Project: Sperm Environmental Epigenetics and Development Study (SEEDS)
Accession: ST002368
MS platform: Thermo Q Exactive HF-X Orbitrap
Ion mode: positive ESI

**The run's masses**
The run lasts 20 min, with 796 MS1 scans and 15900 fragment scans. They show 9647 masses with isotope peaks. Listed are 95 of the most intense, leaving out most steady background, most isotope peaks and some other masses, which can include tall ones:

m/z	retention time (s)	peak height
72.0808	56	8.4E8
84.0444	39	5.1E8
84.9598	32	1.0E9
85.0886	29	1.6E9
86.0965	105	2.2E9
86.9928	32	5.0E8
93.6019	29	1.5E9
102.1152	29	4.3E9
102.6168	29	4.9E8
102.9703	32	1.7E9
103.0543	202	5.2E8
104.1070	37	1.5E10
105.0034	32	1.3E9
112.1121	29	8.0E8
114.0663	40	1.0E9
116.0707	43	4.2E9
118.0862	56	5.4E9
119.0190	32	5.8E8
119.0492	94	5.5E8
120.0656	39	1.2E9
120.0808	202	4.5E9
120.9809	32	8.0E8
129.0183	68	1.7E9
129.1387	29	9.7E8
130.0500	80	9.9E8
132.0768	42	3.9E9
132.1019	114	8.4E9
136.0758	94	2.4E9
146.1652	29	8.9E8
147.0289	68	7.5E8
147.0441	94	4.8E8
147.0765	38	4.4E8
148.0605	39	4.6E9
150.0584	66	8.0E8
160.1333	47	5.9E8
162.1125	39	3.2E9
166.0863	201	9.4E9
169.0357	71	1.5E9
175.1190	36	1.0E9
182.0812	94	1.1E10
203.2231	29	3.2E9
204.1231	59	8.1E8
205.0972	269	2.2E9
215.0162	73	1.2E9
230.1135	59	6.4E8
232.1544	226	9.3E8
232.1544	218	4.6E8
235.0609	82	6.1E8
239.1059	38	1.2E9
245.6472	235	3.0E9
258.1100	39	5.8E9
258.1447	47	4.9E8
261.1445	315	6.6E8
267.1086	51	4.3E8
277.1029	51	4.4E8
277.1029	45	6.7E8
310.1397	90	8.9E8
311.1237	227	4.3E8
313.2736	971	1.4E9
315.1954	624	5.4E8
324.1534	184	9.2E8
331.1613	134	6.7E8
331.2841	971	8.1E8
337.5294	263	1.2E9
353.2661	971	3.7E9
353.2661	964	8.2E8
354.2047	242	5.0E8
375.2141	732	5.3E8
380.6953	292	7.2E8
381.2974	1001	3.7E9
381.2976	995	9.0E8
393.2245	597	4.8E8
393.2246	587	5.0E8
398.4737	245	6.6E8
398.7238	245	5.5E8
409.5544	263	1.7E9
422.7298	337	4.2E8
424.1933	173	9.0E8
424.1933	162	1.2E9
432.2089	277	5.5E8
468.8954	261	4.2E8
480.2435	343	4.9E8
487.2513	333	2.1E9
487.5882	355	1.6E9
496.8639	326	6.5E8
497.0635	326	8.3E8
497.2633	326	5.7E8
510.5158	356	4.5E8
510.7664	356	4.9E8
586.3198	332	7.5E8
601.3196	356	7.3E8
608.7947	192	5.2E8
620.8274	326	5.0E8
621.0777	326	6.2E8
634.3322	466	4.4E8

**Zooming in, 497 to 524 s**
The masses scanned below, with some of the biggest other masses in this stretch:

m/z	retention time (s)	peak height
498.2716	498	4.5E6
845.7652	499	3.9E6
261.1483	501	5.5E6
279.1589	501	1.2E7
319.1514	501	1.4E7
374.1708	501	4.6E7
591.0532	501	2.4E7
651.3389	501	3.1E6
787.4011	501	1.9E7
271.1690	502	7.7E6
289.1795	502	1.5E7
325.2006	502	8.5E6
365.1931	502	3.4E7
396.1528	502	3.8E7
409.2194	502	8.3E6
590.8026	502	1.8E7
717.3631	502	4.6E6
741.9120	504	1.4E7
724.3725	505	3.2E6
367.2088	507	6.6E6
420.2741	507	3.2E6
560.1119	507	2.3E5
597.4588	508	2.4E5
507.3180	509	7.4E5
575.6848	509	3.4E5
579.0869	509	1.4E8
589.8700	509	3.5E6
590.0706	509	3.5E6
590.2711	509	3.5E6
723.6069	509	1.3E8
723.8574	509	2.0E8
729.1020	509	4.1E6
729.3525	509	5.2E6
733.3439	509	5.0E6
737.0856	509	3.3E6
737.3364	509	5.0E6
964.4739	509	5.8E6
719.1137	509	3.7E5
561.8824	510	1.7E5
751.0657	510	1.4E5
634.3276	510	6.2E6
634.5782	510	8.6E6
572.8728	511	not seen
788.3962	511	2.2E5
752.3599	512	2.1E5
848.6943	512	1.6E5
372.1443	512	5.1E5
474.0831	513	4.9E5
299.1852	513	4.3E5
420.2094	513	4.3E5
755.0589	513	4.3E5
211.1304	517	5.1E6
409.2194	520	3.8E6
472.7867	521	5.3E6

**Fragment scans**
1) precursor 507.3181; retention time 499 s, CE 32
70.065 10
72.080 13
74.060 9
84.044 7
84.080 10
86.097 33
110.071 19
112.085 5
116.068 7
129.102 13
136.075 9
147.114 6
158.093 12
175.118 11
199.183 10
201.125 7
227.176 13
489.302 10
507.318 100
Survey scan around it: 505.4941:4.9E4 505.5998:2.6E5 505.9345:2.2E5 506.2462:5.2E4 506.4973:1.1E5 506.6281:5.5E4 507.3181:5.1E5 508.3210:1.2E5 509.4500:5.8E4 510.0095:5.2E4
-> Ion C26H43N4O6+, likely [M+H]+ of C26H42N4O6; structure open. A better scan would help confirm this. (p = 0.76).
Fragment ions:
  70.065 = C4H8N+
  72.080 = C4H10N+
  74.060 = C3H8NO+
  84.044 = C4H6NO+
  84.080 = C5H10N+
  86.097 = C5H12N+
  110.071 = C5H8N3+
  129.102 = C6H13N2O+
  136.075 = C8H10NO+
  158.093 = C6H12N3O2+
  227.176 = C12H23N2O2+
  507.318 = C26H43N4O6+ (precursor)

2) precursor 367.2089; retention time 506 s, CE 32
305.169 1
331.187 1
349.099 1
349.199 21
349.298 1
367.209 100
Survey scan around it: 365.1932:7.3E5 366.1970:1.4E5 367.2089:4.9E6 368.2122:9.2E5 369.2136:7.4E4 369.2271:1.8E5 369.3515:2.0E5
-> Ion C18H32NaO6+, likely [M+Na]+ of C18H32O6; structure open. (p = 0.96).
Fragment ions:
  349.199 = C18H30NaO5+ (H2O lost)
  367.209 = C18H32NaO6+ (precursor)

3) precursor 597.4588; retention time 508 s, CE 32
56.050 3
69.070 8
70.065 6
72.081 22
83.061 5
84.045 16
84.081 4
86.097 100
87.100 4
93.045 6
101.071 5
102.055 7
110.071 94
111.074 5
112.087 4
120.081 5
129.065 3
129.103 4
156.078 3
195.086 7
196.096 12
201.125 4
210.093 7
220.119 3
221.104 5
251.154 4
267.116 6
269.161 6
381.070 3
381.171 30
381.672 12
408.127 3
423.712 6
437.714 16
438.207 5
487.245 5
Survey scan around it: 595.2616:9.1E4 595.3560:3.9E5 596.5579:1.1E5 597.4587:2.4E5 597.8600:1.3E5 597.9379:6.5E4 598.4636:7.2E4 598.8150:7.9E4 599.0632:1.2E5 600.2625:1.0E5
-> Small ions: 120.081 C8H10N+, 110.071 C5H8N3+, 102.055 C4H8NO2+, 101.071 C4H9N2O+, 93.045 C5H5N2+, 86.097 C5H12N+, 84.045 C4H6NO+, 83.061 C4H7N2+, 72.081 C4H10N+, 70.065 C4H8N+, 69.070 C5H9+. Possible markers: 110.071 (histidine immonium), 86.097 (leucine or isoleucine immonium), 84.045 (glutamate or glutamine fragment).

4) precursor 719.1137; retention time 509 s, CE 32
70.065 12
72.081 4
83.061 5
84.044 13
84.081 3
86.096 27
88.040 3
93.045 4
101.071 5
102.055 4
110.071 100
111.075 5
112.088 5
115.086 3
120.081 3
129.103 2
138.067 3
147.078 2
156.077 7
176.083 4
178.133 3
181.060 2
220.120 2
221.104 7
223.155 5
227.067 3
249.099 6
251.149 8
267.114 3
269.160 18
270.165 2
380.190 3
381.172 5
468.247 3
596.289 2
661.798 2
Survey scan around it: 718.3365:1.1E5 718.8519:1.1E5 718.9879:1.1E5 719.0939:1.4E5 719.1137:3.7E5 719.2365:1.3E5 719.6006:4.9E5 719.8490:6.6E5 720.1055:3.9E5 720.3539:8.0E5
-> Small ions: 156.077 C6H10N3O2+, 110.071 C5H8N3+, 86.096 C5H12N+, 84.044 C4H6NO+, 70.065 C4H8N+. Possible markers: 110.071 (histidine immonium), 86.096 (leucine or isoleucine immonium). The spectrum may be mixed.

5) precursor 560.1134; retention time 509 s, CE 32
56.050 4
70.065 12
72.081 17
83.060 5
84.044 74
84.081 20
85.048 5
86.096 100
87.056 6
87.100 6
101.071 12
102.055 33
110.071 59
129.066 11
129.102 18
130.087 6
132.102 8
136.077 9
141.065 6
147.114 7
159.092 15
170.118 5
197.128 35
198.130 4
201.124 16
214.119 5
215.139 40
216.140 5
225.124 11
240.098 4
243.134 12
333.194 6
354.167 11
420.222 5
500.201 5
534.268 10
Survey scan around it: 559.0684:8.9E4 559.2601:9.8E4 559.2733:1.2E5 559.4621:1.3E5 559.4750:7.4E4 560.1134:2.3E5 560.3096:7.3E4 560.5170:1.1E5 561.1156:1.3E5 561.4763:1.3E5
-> Small ions: 170.118 C9H16NO2+, 159.092 C10H11N2+, 141.065 C6H9N2O2+, 132.102 C6H14NO2+, 130.087 C6H12NO2+, 129.066 C5H9N2O2+, 110.071 C5H8N3+, 102.055 C4H8NO2+, 101.071 C4H9N2O+, 87.056 C3H7N2O+, 86.096 C5H12N+, 84.081 C5H10N+, 84.044 C4H6NO+, 72.081 C4H10N+, 70.065 C4H8N+. Possible markers: 110.071 (histidine immonium), 86.096 (leucine or isoleucine immonium), 84.081 (lysine or pipecolate immonium). The spectrum may be mixed.

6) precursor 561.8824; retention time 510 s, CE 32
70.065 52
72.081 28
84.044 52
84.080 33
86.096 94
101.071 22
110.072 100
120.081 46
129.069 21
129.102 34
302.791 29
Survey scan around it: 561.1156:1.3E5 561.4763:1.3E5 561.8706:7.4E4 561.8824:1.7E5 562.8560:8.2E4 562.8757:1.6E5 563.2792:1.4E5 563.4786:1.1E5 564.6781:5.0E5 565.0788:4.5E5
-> Small ions: 129.102 C6H13N2O+, 120.081 C8H10N+, 110.072 C5H8N3+, 101.071 C4H9N2O+, 86.096 C5H12N+, 84.080 C5H10N+, 84.044 C4H6NO+, 72.081 C4H10N+, 70.065 C4H8N+. Possible markers: 120.081 (phenylalanine immonium), 110.072 (histidine immonium), 86.096 (leucine or isoleucine immonium). The spectrum may be mixed.

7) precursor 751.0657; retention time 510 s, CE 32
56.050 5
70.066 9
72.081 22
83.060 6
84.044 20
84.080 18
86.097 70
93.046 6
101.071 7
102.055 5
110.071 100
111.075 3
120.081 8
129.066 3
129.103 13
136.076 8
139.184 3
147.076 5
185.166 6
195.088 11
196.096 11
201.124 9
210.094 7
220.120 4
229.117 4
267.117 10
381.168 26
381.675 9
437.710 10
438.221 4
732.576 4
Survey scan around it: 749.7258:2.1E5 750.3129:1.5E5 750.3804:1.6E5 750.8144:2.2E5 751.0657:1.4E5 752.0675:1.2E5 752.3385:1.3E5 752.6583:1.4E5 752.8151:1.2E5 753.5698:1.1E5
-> Small ions: 147.076 C5H11N2O3+, 136.076 C8H10NO+, 129.103 C6H13N2O+, 120.081 C8H10N+, 110.071 C5H8N3+, 101.071 C4H9N2O+, 86.097 C5H12N+, 84.080 C5H10N+, 84.044 C4H6NO+, 83.060 C4H7N2+, 72.081 C4H10N+, 70.066 C4H8N+. Possible markers: 110.071 (histidine immonium), 86.097 (leucine or isoleucine immonium), 84.080 (lysine or pipecolate immonium). The spectrum may be mixed.

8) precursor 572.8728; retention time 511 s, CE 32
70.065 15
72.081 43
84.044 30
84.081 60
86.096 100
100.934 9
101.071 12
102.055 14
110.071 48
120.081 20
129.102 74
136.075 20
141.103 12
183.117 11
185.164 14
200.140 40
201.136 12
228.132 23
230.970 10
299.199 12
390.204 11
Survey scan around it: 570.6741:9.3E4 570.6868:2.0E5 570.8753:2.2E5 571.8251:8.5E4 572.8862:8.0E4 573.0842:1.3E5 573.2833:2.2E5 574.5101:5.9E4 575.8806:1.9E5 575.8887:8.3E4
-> Small ions: 141.103 C7H13N2O+, 136.075 C8H10NO+, 129.102 C6H13N2O+, 120.081 C8H10N+, 110.071 C5H8N3+, 102.055 C4H8NO2+, 101.071 C4H9N2O+, 86.096 C5H12N+, 84.081 C5H10N+, 84.044 C4H6NO+, 72.081 C4H10N+, 70.065 C4H8N+. Possible markers: 136.075 (tyrosine immonium), 120.081 (phenylalanine immonium), 110.071 (histidine immonium).

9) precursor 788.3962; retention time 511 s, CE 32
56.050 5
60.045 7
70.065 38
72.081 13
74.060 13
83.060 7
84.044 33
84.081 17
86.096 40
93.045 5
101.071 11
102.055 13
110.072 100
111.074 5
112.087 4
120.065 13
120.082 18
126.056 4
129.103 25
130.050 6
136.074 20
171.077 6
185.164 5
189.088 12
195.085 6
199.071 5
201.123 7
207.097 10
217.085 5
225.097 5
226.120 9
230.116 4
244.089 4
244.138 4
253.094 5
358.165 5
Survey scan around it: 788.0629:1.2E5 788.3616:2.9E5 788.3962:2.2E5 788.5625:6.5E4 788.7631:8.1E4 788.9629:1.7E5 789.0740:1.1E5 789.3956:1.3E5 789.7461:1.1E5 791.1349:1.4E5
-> Small ions: 171.077 C7H11N2O3+, 130.050 C5H8NO3+, 129.103 C6H13N2O+, 110.072 C5H8N3+, 102.055 C4H8NO2+, 101.071 C4H9N2O+, 86.096 C5H12N+, 84.081 C5H10N+, 84.044 C4H6NO+, 83.060 C4H7N2+, 74.060 C3H8NO+, 72.081 C4H10N+, 70.065 C4H8N+, 60.045 C2H6NO+, 56.050 C3H6N+. Possible markers: 110.072 (histidine immonium), 86.096 (leucine or isoleucine immonium), 84.081 (lysine or pipecolate immonium). The spectrum may be mixed.

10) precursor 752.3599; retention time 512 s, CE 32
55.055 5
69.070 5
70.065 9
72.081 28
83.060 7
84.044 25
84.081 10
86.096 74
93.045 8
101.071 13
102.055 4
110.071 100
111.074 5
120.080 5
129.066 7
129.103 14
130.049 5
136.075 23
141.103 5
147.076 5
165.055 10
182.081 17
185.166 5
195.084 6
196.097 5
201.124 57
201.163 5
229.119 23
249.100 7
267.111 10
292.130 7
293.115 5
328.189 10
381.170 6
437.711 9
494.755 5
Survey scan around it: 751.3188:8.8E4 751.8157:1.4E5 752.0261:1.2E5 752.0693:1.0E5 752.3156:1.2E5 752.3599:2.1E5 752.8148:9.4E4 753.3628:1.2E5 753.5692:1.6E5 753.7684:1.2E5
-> Small ions: 141.103 C7H13N2O+, 129.103 C6H13N2O+, 129.066 C5H9N2O2+, 120.080 C8H10N+, 110.071 C5H8N3+, 101.071 C4H9N2O+, 93.045 C5H5N2+, 86.096 C5H12N+, 84.081 C5H10N+, 84.044 C4H6NO+, 83.060 C4H7N2+, 72.081 C4H10N+, 70.065 C4H8N+. Possible markers: 110.071 (histidine immonium), 86.096 (leucine or isoleucine immonium), 84.044 (glutamate or glutamine fragment). Candidate ion formulas, none certain: C36H54N3O14+, score 0.27. The spectrum may be mixed.

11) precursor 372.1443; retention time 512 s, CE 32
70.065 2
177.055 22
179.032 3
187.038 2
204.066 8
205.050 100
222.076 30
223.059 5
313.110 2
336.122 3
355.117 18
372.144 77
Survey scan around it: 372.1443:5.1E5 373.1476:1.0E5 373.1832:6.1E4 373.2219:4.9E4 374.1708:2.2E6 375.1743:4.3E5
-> Ion C20H22NO6+, likely [M+H]+ of C20H21NO6; structure open. (p = 0.88).
Fragment ions:
  177.055 = C10H9O3+
  204.066 = C11H10NO3+
  205.050 = C11H9O4+
  222.076 = C11H12NO4+
  355.117 = C20H19O6+ (NH3 lost)
  372.144 = C20H22NO6+ (precursor)

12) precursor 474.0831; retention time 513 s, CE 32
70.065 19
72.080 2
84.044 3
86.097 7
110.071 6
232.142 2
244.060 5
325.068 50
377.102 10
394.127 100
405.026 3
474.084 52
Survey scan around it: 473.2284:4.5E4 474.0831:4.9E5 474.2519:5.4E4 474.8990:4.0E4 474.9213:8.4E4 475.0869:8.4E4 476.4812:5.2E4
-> Precursor loses SO3 to 394.127. Small ions: 110.071 C5H8N3+, 86.097 C5H12N+, 70.065 C4H8N+. Possible markers: 70.065 (proline immonium).

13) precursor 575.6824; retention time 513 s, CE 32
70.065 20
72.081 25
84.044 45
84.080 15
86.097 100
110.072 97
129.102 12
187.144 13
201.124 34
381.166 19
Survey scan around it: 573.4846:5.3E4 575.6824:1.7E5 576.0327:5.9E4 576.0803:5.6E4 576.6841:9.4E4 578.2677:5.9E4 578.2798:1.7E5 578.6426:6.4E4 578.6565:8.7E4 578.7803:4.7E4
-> Small ions: 129.102 C6H13N2O+, 110.072 C5H8N3+, 86.097 C5H12N+, 84.080 C5H10N+, 84.044 C4H6NO+, 72.081 C4H10N+, 70.065 C4H8N+. Possible markers: 110.072 (histidine immonium), 86.097 (leucine or isoleucine immonium), 84.044 (glutamate or glutamine fragment).

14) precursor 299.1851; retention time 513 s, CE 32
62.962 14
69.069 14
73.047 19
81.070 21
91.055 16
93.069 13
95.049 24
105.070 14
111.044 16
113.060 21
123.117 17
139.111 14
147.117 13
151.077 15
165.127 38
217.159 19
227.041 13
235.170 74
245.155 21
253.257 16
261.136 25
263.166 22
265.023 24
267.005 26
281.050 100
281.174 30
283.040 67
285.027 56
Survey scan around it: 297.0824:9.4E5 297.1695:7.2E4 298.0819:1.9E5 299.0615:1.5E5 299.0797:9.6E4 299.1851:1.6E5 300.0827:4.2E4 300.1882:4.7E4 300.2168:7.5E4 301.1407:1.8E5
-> Ion formula probably C16H27O5+. The spectrum may be mixed.

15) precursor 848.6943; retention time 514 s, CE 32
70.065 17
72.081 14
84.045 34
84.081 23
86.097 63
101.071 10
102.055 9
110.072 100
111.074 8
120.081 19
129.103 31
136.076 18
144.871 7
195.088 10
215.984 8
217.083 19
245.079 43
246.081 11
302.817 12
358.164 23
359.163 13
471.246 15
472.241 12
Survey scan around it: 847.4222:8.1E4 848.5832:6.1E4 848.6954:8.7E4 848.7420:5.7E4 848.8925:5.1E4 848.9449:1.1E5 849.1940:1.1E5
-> Small ions: 136.076 C8H10NO+, 129.103 C6H13N2O+, 120.081 C8H10N+, 110.072 C5H8N3+, 102.055 C4H8NO2+, 101.071 C4H9N2O+, 86.097 C5H12N+, 84.081 C5H10N+, 72.081 C4H10N+, 70.065 C4H8N+. Possible markers: 136.076 (tyrosine immonium), 120.081 (phenylalanine immonium), 110.072 (histidine immonium). The spectrum may be mixed.

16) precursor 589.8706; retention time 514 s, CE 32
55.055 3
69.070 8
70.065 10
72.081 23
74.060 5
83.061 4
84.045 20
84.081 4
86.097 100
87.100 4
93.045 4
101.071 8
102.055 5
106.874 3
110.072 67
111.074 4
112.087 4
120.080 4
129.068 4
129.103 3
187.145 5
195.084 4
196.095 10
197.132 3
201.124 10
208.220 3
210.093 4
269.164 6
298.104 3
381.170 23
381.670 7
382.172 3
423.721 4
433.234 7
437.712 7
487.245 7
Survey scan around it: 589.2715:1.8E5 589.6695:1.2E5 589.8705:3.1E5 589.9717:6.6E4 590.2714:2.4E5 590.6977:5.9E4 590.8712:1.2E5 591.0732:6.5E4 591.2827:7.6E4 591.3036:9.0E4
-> Small ions: 110.072 C5H8N3+, 102.055 C4H8NO2+, 101.071 C4H9N2O+, 86.097 C5H12N+, 84.045 C4H6NO+, 72.081 C4H10N+, 70.065 C4H8N+, 69.070 C5H9+. Possible markers: 110.072 (histidine immonium), 86.097 (leucine or isoleucine immonium), 84.045 (glutamate or glutamine fragment). The spectrum may be mixed.

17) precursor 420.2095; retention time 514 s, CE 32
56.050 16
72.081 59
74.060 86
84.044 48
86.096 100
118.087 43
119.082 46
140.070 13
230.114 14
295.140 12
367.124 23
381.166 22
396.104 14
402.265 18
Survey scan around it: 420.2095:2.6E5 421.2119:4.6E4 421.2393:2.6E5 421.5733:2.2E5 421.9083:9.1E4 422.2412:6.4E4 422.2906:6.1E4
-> Small ions: 118.087 C5H12NO2+, 86.096 C5H12N+, 84.044 C4H6NO+, 74.060 C3H8NO+, 72.081 C4H10N+, 56.050 C3H6N+. Possible markers: 86.096 (leucine or isoleucine immonium), 84.044 (glutamate or glutamine fragment).

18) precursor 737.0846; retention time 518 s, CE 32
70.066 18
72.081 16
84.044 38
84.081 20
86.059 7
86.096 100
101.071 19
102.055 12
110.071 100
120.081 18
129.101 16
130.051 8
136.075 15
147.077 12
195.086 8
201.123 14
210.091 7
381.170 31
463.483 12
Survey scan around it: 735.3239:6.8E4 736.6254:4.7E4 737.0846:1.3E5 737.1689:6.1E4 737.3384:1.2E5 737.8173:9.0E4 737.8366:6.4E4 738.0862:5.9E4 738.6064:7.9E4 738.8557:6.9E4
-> Small ions: 147.077 C5H11N2O3+, 136.075 C8H10NO+, 120.081 C8H10N+, 110.071 C5H8N3+, 102.055 C4H8NO2+, 101.071 C4H9N2O+, 86.096 C5H12N+, 84.081 C5H10N+, 84.044 C4H6NO+, 72.081 C4H10N+, 70.066 C4H8N+. Possible markers: 120.081 (phenylalanine immonium), 110.071 (histidine immonium), 86.096 (leucine or isoleucine immonium). The spectrum may be mixed.

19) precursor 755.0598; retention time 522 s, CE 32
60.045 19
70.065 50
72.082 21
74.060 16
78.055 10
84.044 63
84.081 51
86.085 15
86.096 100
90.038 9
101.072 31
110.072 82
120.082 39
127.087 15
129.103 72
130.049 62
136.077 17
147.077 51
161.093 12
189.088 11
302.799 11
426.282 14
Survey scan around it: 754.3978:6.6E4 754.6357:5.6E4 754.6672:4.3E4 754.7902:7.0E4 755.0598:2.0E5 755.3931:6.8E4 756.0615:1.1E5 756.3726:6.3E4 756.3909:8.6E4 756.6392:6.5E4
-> Small ions: 147.077 C5H11N2O3+, 129.103 C6H13N2O+, 127.087 C6H11N2O+, 110.072 C5H8N3+, 101.072 C4H9N2O+, 86.096 C5H12N+, 84.081 C5H10N+, 84.044 C4H6NO+, 78.055 C2H8NO2+, 74.060 C3H8NO+, 70.065 C4H8N+. Possible markers: 110.072 (histidine immonium), 86.096 (leucine or isoleucine immonium), 84.081 (lysine or pipecolate immonium). The spectrum may be mixed.

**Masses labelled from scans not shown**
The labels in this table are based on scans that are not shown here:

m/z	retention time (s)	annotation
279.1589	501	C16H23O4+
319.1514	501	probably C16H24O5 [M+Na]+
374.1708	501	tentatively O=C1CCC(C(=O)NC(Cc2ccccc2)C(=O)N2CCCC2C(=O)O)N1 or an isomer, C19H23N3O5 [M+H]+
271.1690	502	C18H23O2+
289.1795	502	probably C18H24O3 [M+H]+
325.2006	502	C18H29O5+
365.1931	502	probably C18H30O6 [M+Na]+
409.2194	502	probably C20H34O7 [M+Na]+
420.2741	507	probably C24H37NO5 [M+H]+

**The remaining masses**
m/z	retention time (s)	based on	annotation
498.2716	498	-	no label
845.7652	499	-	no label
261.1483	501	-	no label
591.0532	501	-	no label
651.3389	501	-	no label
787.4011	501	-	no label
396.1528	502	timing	probably [M+Na]+ of the molecule that gives 374.1708 (C19H23N3O5)
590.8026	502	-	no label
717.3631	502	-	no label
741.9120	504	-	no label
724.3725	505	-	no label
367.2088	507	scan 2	probably C18H32O6 [M+Na]+
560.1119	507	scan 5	no label
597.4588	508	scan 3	no label
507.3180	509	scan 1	probably C26H42N4O6 [M+H]+
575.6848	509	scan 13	no label
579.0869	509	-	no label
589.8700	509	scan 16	no label
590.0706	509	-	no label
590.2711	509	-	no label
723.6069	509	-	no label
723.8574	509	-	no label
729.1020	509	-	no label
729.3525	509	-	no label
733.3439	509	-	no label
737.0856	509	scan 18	no label
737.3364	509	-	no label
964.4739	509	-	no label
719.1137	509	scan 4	no label
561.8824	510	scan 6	no label
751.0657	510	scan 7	no label
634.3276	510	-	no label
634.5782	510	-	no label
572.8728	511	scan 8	no label
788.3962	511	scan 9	no label
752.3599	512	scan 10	no label
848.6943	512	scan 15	no label
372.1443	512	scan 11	probably C20H21NO6 [M+H]+
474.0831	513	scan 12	no label
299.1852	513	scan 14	tentatively C16H27O5+ (the spectrum may be mixed)
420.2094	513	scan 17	no label
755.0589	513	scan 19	no label
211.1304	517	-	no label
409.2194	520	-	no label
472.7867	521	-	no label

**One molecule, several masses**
- At 501 s, 2 masses probably come from one molecule, tentatively O=C1CCC(C(=O)NC(Cc2ccccc2)C(=O)N2CCCC2C(=O)O)N1 or an isomer (C19H23N3O5): 374.1708 [M+H]+ and 396.1528 [M+Na]+.